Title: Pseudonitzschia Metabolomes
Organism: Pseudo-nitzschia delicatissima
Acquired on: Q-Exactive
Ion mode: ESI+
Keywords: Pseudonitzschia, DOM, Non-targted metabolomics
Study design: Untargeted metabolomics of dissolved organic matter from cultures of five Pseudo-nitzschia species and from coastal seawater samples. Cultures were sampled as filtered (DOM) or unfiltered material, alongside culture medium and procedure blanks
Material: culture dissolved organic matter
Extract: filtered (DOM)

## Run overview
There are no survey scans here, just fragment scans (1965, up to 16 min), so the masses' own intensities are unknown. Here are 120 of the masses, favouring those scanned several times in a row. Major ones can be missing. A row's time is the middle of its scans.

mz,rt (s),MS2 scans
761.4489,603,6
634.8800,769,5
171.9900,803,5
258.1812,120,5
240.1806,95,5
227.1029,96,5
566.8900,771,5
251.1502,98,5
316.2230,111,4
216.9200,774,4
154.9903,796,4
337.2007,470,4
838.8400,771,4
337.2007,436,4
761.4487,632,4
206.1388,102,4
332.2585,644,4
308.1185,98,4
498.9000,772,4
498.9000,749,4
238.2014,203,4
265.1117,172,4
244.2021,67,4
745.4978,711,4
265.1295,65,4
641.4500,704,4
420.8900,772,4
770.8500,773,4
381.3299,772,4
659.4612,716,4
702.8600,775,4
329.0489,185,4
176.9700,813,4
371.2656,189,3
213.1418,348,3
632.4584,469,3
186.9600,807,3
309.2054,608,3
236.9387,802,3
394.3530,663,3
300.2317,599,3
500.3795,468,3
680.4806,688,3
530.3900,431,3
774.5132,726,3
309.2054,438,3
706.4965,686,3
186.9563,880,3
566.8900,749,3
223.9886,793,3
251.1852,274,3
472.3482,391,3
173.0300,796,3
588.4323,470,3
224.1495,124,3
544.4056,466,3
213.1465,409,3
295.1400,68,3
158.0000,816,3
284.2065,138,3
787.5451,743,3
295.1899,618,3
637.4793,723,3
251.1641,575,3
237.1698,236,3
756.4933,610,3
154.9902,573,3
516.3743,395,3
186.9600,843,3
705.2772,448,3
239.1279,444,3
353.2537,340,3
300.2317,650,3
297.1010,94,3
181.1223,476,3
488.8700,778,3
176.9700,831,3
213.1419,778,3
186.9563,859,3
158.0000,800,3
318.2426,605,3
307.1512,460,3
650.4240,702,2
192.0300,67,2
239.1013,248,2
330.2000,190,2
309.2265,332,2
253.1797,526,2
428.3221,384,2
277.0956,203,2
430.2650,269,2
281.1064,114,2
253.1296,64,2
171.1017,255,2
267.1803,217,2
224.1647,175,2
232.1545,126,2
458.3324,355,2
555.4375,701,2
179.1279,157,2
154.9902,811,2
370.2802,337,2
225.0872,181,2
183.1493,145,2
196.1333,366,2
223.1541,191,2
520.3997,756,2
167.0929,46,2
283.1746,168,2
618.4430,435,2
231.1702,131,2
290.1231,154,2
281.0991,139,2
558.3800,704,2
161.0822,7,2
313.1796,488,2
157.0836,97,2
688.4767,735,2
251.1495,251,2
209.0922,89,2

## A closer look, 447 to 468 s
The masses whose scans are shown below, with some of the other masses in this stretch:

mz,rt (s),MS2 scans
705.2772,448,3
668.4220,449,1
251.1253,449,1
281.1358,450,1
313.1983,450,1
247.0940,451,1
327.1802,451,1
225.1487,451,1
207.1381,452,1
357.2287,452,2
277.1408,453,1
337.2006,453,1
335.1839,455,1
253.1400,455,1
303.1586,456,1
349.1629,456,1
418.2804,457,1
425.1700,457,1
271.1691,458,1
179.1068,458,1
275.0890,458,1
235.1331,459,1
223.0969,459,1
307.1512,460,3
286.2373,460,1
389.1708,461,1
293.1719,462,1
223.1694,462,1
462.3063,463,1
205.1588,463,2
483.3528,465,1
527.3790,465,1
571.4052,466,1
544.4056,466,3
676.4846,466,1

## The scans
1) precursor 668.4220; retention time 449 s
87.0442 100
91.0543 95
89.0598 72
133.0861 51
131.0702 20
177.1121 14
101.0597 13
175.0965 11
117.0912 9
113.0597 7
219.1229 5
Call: Ion formula probably C32H62NO13+. Confidence 0.68.
Assigned peaks:
- 87.0442: C4H7O2+
- 89.0598: C4H9O2+
- 91.0543: C7H7+
- 101.0597: C5H9O2+
- 113.0597: C6H9O2+
- 117.0912: C6H13O2+
- 131.0702: C6H11O3+
- 133.0861: C6H13O3+
- 175.0965: C8H15O4+
- 177.1121: C8H17O4+
- 219.1229: C10H19O5+

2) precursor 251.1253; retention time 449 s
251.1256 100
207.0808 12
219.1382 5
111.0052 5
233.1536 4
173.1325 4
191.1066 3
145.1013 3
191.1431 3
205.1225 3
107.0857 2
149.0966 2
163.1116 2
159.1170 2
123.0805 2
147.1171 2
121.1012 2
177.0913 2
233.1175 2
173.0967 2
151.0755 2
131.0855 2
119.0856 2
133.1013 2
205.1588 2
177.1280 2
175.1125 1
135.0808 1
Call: Likely formula C12H20O4 ([M+Na]+, ion C12H20NaO4+). This scan alone may not settle the call. Confidence 0.81.
Assigned peaks:
- 107.0857: C8H11+
- 111.0052: C3H4NaO3+
- 119.0856: C9H11+
- 121.1012: C9H13+
- 123.0805: C8H11O+
- 131.0855: C10H11+
- 133.1013: C10H13+
- 135.0808: C9H11O+
- 145.1013: C11H13+
- 147.1171: C11H15+
- 149.0966: C10H13O+
- 151.0755: C9H11O2+
- 159.1170: C12H15+
- 163.1116: C11H15O+
- 173.0967: C12H13O+
- 175.1125: C12H15O+
- 177.0913: C11H13O2+
- 177.1280: C12H17O+
- 191.1066: C12H15O2+
- 251.1256: C12H20NaO4+ precursor

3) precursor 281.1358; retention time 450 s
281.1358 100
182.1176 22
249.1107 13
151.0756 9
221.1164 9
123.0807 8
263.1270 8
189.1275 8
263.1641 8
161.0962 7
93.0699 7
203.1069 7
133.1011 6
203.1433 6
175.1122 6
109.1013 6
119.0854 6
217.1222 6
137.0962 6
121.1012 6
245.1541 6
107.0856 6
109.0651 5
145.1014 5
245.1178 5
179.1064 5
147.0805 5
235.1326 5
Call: Mass differences fit CH4O to 249.1107. Fragments with one fitting formula: 145.1014 C11H13+, 137.0962 C9H13O+, 123.0807 C8H11O+, 121.1012 C9H13+, 119.0854 C9H11+, 109.1013 C8H13+, 109.0651 C7H9O+, 107.0856 C8H11+, 93.0699 C7H9+.

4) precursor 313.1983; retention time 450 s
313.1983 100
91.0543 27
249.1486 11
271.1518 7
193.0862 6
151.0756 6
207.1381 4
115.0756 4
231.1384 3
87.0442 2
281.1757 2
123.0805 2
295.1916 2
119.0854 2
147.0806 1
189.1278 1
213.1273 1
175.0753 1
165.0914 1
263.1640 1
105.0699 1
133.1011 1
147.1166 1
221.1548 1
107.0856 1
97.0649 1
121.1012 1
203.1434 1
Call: Likely formula C15H30O5 ([M+Na]+, ion C15H30NaO5+). Another ion of the same compound would help confirm this. Confidence 0.83.
Assigned peaks:
- 87.0442: C4H7O2+
- 91.0543: C7H7+
- 105.0699: C8H9+
- 115.0756: C6H11O2+
- 119.0854: C9H11+
- 123.0805: C8H11O+
- 133.1011: C10H13+
- 147.0806: C10H11O+
- 151.0756: C9H11O2+
- 165.0914: C10H13O2+
- 189.1278: C13H17O+
- 207.1381: C13H19O2+
- 271.1518: C12H24NaO5+ (loss of C3H6)
- 313.1983: C15H30NaO5+ precursor

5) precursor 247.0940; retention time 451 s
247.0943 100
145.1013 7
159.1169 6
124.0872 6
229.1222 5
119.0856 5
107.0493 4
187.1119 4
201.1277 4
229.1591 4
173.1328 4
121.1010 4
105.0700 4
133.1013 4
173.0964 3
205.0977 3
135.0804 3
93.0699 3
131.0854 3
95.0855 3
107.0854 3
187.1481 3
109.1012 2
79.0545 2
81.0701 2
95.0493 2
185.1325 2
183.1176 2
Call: Likely formula C12H16O4 ([M+Na]+, ion C12H16NaO4+). Confidence 0.83.
Assigned peaks:
- 79.0545: C6H7+
- 81.0701: C6H9+
- 93.0699: C7H9+
- 95.0493: C6H7O+
- 95.0855: C7H11+
- 105.0700: C8H9+
- 107.0493: C7H7O+
- 107.0854: C8H11+
- 109.1012: C8H13+
- 119.0856: C9H11+
- 121.1010: C9H13+
- 131.0854: C10H11+
- 133.1013: C10H13+
- 135.0804: C9H11O+
- 145.1013: C11H13+
- 173.0964: C12H13O+
- 247.0943: C12H16NaO4+ precursor

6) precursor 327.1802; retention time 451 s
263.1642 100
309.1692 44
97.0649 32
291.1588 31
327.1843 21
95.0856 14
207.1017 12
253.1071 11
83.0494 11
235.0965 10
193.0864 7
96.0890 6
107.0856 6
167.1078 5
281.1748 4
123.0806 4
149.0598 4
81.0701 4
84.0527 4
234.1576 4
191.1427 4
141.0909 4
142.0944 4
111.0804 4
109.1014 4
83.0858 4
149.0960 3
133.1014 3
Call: The ion is C17H27O6+. Confidence 0.99.
Assigned peaks:
- 81.0701: C6H9+
- 83.0494: C5H7O+
- 95.0856: C7H11+
- 97.0649: C6H9O+
- 107.0856: C8H11+
- 123.0806: C8H11O+
- 149.0598: C9H9O2+
- 193.0864: C11H13O3+
- 207.1017: C12H15O3+
- 253.1071: C13H17O5+ (loss of C4H10O)
- 263.1642: C16H23O3+ (loss of CH2O2 + H2O)
- 281.1748: C16H25O4+ (loss of CH2O2)
- 291.1588: C17H23O4+ (loss of 2 H2O)
- 309.1692: C17H25O5+ (loss of H2O)
- 327.1843: C17H27O6+ precursor

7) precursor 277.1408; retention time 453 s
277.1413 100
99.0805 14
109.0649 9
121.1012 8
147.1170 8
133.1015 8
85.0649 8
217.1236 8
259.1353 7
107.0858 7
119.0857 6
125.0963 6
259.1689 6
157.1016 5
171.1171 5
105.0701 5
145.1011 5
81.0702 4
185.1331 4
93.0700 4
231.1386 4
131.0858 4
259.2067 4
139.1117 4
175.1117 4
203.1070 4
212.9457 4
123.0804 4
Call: The ion is C14H22NaO4+. Another ion of the same compound would help confirm this. Confidence 0.94.
Assigned peaks:
- 81.0702: C6H9+
- 85.0649: C5H9O+
- 93.0700: C7H9+
- 99.0805: C6H11O+
- 105.0701: C8H9+
- 107.0858: C8H11+
- 109.0649: C7H9O+
- 119.0857: C9H11+
- 121.1012: C9H13+
- 123.0804: C8H11O+
- 125.0963: C8H13O+
- 131.0858: C10H11+
- 133.1015: C10H13+
- 139.1117: C9H15O+
- 145.1011: C11H13+
- 147.1170: C11H15+
- 157.1016: C12H13+
- 171.1171: C13H15+
- 175.1117: C12H15O+
- 185.1331: C14H17+
- 203.1070: C13H15O2+
- 277.1413: C14H22NaO4+ precursor

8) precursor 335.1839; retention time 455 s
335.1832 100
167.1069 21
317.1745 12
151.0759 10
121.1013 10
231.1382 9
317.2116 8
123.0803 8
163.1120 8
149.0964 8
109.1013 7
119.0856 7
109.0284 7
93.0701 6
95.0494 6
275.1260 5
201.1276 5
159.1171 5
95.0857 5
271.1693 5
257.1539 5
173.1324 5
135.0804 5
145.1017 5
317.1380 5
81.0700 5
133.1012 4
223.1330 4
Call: Ion formula probably C17H28NaO5+. Confidence 0.86.
Assigned peaks:
- 81.0700: C6H9+
- 93.0701: C7H9+
- 95.0494: C6H7O+
- 95.0857: C7H11+
- 109.0284: C6H5O2+
- 109.1013: C8H13+
- 119.0856: C9H11+
- 121.1013: C9H13+
- 123.0803: C8H11O+
- 133.1012: C10H13+
- 135.0804: C9H11O+
- 145.1017: C11H13+
- 149.0964: C10H13O+
- 151.0759: C9H11O2+
- 159.1171: C12H15+
- 163.1120: C11H15O+
- 167.1069: C10H15O2+
- 173.1324: C13H17+
- 201.1276: C14H17O+
- 223.1330: C13H19O3+
- 231.1382: C15H19O2+
- 257.1539: C17H21O2+
- 275.1260: C14H20NaO4+ (loss of C3H8O)
- 335.1832: C17H28NaO5+ precursor

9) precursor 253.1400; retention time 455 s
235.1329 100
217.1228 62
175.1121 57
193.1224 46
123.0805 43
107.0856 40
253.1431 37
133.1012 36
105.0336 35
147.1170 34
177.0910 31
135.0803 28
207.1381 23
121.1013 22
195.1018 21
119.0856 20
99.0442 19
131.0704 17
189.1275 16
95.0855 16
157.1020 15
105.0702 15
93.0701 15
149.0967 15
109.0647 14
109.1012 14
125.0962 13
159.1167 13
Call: Fragments with one fitting formula: 131.0704 C6H11O3+, 125.0962 C8H13O+, 109.1012 C8H13+, 99.0442 C5H7O2+, 95.0855 C7H11+.

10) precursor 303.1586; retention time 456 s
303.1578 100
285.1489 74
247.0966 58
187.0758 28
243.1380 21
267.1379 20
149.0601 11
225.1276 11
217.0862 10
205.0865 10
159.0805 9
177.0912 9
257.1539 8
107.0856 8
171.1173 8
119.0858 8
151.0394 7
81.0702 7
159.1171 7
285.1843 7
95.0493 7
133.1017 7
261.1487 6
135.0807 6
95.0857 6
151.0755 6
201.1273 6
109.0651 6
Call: The ion is C18H23O4+. Confidence 1.00.
Assigned peaks:
- 81.0702: C6H9+
- 95.0493: C6H7O+
- 95.0857: C7H11+
- 107.0856: C8H11+
- 109.0651: C7H9O+
- 119.0858: C9H11+
- 133.1017: C10H13+
- 135.0807: C9H11O+
- 149.0601: C9H9O2+
- 151.0394: C8H7O3+
- 151.0755: C9H11O2+
- 159.0805: C11H11O+
- 159.1171: C12H15+
- 171.1173: C13H15+
- 177.0912: C11H13O2+
- 187.0758: C12H11O2+
- 201.1273: C14H17O+
- 205.0865: C12H13O3+ (loss of C6H10O)
- 217.0862: C13H13O3+ (loss of C5H10O)
- 225.1276: C16H17O+ (loss of C2H6O3)
- 243.1380: C16H19O2+ (loss of C2H4O2)
- 247.0966: C14H15O4+ (loss of C4H8)
- 257.1539: C17H21O2+ (loss of CH2O2)
- 261.1487: C16H21O3+ (loss of C2H2O)
- 267.1379: C18H19O2+ (loss of 2 H2O)
- 285.1489: C18H21O3+ (loss of H2O)
- 303.1578: C18H23O4+ precursor

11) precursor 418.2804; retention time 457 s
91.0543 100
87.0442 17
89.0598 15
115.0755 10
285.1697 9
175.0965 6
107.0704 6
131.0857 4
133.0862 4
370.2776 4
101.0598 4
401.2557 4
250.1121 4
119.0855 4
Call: Likely formula C21H36O7 ([M+NH4]+, ion C21H40NO7+). Confidence 0.92.
Assigned peaks:
- 87.0442: C4H7O2+
- 89.0598: C4H9O2+
- 91.0543: C7H7+
- 101.0598: C5H9O2+
- 107.0704: C4H11O3+
- 115.0755: C6H11O2+
- 131.0857: C10H11+
- 133.0862: C6H13O3+
- 175.0965: C8H15O4+
- 285.1697: C15H25O5+

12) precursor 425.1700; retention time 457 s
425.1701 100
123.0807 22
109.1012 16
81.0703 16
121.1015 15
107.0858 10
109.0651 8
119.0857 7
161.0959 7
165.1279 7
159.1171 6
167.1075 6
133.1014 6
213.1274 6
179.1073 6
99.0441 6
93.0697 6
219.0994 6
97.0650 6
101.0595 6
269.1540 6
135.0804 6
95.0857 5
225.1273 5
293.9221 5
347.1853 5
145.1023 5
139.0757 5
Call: Ion formula probably C21H26N2NaO6+. Another ion of the same compound would help confirm this. Confidence 0.68.
Assigned peaks:
- 81.0703: C6H9+
- 93.0697: C7H9+
- 95.0857: C7H11+
- 97.0650: C6H9O+
- 99.0441: C5H7O2+
- 101.0595: C5H9O2+
- 107.0858: C8H11+
- 109.0651: C7H9O+
- 109.1012: C8H13+
- 119.0857: C9H11+
- 121.1015: C9H13+
- 123.0807: C8H11O+
- 133.1014: C10H13+
- 135.0804: C9H11O+
- 139.0757: C8H11O2+
- 159.1171: C12H15+
- 161.0959: C11H13O+
- 165.1279: C11H17O+
- 167.1075: C10H15O2+
- 179.1073: C11H15O2+
- 213.1274: C15H17O+
- 219.0994: C11H16NaO3+
- 225.1273: C16H17O+
- 269.1540: C18H21O2+
- 425.1701: C21H26N2NaO6+ precursor

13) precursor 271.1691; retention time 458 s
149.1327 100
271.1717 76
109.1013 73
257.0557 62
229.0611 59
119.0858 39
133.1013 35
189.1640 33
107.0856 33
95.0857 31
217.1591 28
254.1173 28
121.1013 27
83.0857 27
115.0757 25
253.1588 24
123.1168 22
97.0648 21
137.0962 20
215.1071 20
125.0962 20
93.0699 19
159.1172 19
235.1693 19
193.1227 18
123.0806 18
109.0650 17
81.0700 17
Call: Mass differences fit H2O to 253.1588, C4H8 to 215.1071, C6H6 to 193.1227. Fragments with one fitting formula: 159.1172 C12H15+, 149.1327 C11H17+, 137.0962 C9H13O+, 133.1013 C10H13+, 125.0962 C8H13O+, 123.1168 C9H15+, 123.0806 C8H11O+, 121.1013 C9H13+, 119.0858 C9H11+, 115.0757 C6H11O2+, 109.1013 C8H13+, 109.0650 C7H9O+, 107.0856 C8H11+, 97.0648 C6H9O+, 95.0857 C7H11+, 93.0699 C7H9+, 83.0857 C6H11+, 81.0700 C6H9+.

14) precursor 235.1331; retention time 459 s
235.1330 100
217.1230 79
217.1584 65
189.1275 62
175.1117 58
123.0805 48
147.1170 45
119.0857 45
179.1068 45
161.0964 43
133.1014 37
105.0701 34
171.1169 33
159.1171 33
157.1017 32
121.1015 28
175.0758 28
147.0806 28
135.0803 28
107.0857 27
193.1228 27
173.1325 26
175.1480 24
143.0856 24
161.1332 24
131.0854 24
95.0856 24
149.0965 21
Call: The ion is C14H19O3+. Confidence 1.00.
Assigned peaks:
- 95.0856: C7H11+
- 105.0701: C8H9+
- 107.0857: C8H11+
- 119.0857: C9H11+
- 121.1015: C9H13+
- 123.0805: C8H11O+
- 131.0854: C10H11+
- 133.1014: C10H13+
- 135.0803: C9H11O+
- 143.0856: C11H11+ (loss of C3H8O3)
- 147.0806: C10H11O+ (loss of C4H8O2)
- 147.1170: C11H15+ (loss of C3H4O3)
- 149.0965: C10H13O+ (loss of C4H6O2)
- 157.1017: C12H13+ (loss of C2H6O3)
- 159.1171: C12H15+ (loss of C2H4O3)
- 161.0964: C11H13O+ (loss of C3H6O2)
- 161.1332: C12H17+ (loss of C2H2O3)
- 171.1169: C13H15+ (loss of CH2O2 + H2O)
- 173.1325: C13H17+ (loss of CH2O3)
- 175.0758: C11H11O2+ (loss of C3H8O)
- 175.1117: C12H15O+ (loss of C2H4O2)
- 179.1068: C11H15O2+ (loss of C3H4O)
- 189.1275: C13H17O+ (loss of CH2O2)
- 193.1228: C12H17O2+ (loss of C2H2O)
- 217.1230: C14H17O2+ (loss of H2O)
- 235.1330: C14H19O3+ precursor

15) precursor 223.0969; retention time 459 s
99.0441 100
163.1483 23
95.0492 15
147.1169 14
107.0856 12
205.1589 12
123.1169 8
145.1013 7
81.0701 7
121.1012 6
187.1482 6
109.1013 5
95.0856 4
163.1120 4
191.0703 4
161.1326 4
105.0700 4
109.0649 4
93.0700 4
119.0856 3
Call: Likely formula C12H14O4 ([M+H]+, ion C12H15O4+). Confidence 0.90.
Assigned peaks:
- 81.0701: C6H9+
- 95.0492: C6H7O+
- 95.0856: C7H11+
- 99.0441: C5H7O2+
- 107.0856: C8H11+
- 109.1013: C8H13+
- 121.1012: C9H13+
- 123.1169: C9H15+ (loss of C3O4)
- 145.1013: C11H13+ (loss of CH2O4)

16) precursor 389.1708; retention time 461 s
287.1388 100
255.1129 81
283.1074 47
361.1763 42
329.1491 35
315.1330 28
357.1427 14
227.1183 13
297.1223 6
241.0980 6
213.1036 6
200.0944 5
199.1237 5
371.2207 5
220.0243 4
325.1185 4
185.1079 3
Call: Likely formula C20H24N2O6 ([M+H]+, ion C20H25N2O6+). Confidence 0.90.
Assigned peaks:
- 199.1237: C13H15N2+
- 220.0243: C10H6NO5+
- 227.1183: C14H15N2O+
- 241.0980: C14H13N2O2+
- 255.1129: C15H15N2O2+
- 283.1074: C16H15N2O3+
- 287.1388: C16H19N2O3+
- 329.1491: C18H21N2O4+ (loss of C2H4O2)
- 361.1763: C19H25N2O5+ (loss of CO)

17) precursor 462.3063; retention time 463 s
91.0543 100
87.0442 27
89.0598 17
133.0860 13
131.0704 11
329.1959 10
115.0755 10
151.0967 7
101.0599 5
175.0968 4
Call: Likely formula C23H40O8 ([M+NH4]+, ion C23H44NO8+). Confidence 0.95. Likely class: Benzene and substituted derivatives.
Assigned peaks:
- 87.0442: C4H7O2+
- 89.0598: C4H9O2+
- 91.0543: C7H7+
- 101.0599: C5H9O2+
- 115.0755: C6H11O2+
- 131.0704: C6H11O3+
- 133.0860: C6H13O3+
- 151.0967: C6H15O4+
- 175.0968: C8H15O4+
- 329.1959: C17H29O6+

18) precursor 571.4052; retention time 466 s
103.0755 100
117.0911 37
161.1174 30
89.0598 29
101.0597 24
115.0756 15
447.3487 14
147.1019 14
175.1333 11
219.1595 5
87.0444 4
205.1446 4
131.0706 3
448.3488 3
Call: Likely formula C28H58O11 ([M+H]+, ion C28H59O11+). Confidence 0.94.
Candidates for C28H58O11 [M+H]+, with the chance of each:
- 0.09 COCC(O)COC(C)COC(C)COC(C)COC(C)COC(C)COC(C)COC(C)COC(C)CO
- 0.04 CC(CO)OCC(C)OCC(C)OCC(C)OCC(C)OCC(C)OCC(C)OCC(C)OCCOCCO (in silico)
- 0.87 other
Assigned peaks:
- 87.0444: C4H7O2+
- 89.0598: C4H9O2+
- 101.0597: C5H9O2+
- 103.0755: C5H11O2+
- 115.0756: C6H11O2+
- 117.0911: C6H13O2+
- 147.1019: C7H15O3+
- 161.1174: C8H17O3+
- 175.1333: C9H19O3+
- 219.1595: C11H23O4+

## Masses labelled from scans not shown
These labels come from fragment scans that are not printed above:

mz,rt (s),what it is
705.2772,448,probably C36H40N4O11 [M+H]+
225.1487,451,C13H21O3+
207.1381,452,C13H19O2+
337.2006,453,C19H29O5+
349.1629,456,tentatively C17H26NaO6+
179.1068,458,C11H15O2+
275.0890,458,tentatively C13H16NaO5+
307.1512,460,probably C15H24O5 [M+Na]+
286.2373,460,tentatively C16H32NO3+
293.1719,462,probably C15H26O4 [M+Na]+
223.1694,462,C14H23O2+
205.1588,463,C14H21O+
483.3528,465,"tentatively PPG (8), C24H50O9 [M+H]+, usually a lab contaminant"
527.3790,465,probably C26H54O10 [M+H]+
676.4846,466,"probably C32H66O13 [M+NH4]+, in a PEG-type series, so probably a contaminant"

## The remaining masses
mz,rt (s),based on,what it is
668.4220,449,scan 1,"tentatively C32H62NO13+, in a PEG-type series, so probably a contaminant"
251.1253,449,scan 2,probably C12H20O4 [M+Na]+
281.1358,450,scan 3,unknown
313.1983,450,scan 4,probably C15H30O5 [M+Na]+
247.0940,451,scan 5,probably C12H16O4 [M+Na]+
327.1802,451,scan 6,C17H27O6+
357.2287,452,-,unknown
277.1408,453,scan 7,probably C14H22NaO4+
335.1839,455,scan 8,tentatively C17H28NaO5+
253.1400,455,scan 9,unknown
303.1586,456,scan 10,C18H23O4+
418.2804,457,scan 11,probably C21H36O7 [M+NH4]+
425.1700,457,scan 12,tentatively C21H26N2NaO6+
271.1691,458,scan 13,unknown
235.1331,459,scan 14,C14H19O3+
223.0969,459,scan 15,probably C12H14O4 [M+H]+
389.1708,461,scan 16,probably C20H24N2O6 [M+H]+
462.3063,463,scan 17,probably C23H40O8 [M+NH4]+
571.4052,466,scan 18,probably C28H58O11 [M+H]+
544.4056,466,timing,probably [M+NH4]+ of the molecule that gives 527.3790 (C26H54O10)

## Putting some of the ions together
- At 465 s, 2 masses probably come from one molecule, C26H54O10: 527.3790 [M+H]+ and 544.4056 [M+NH4]+.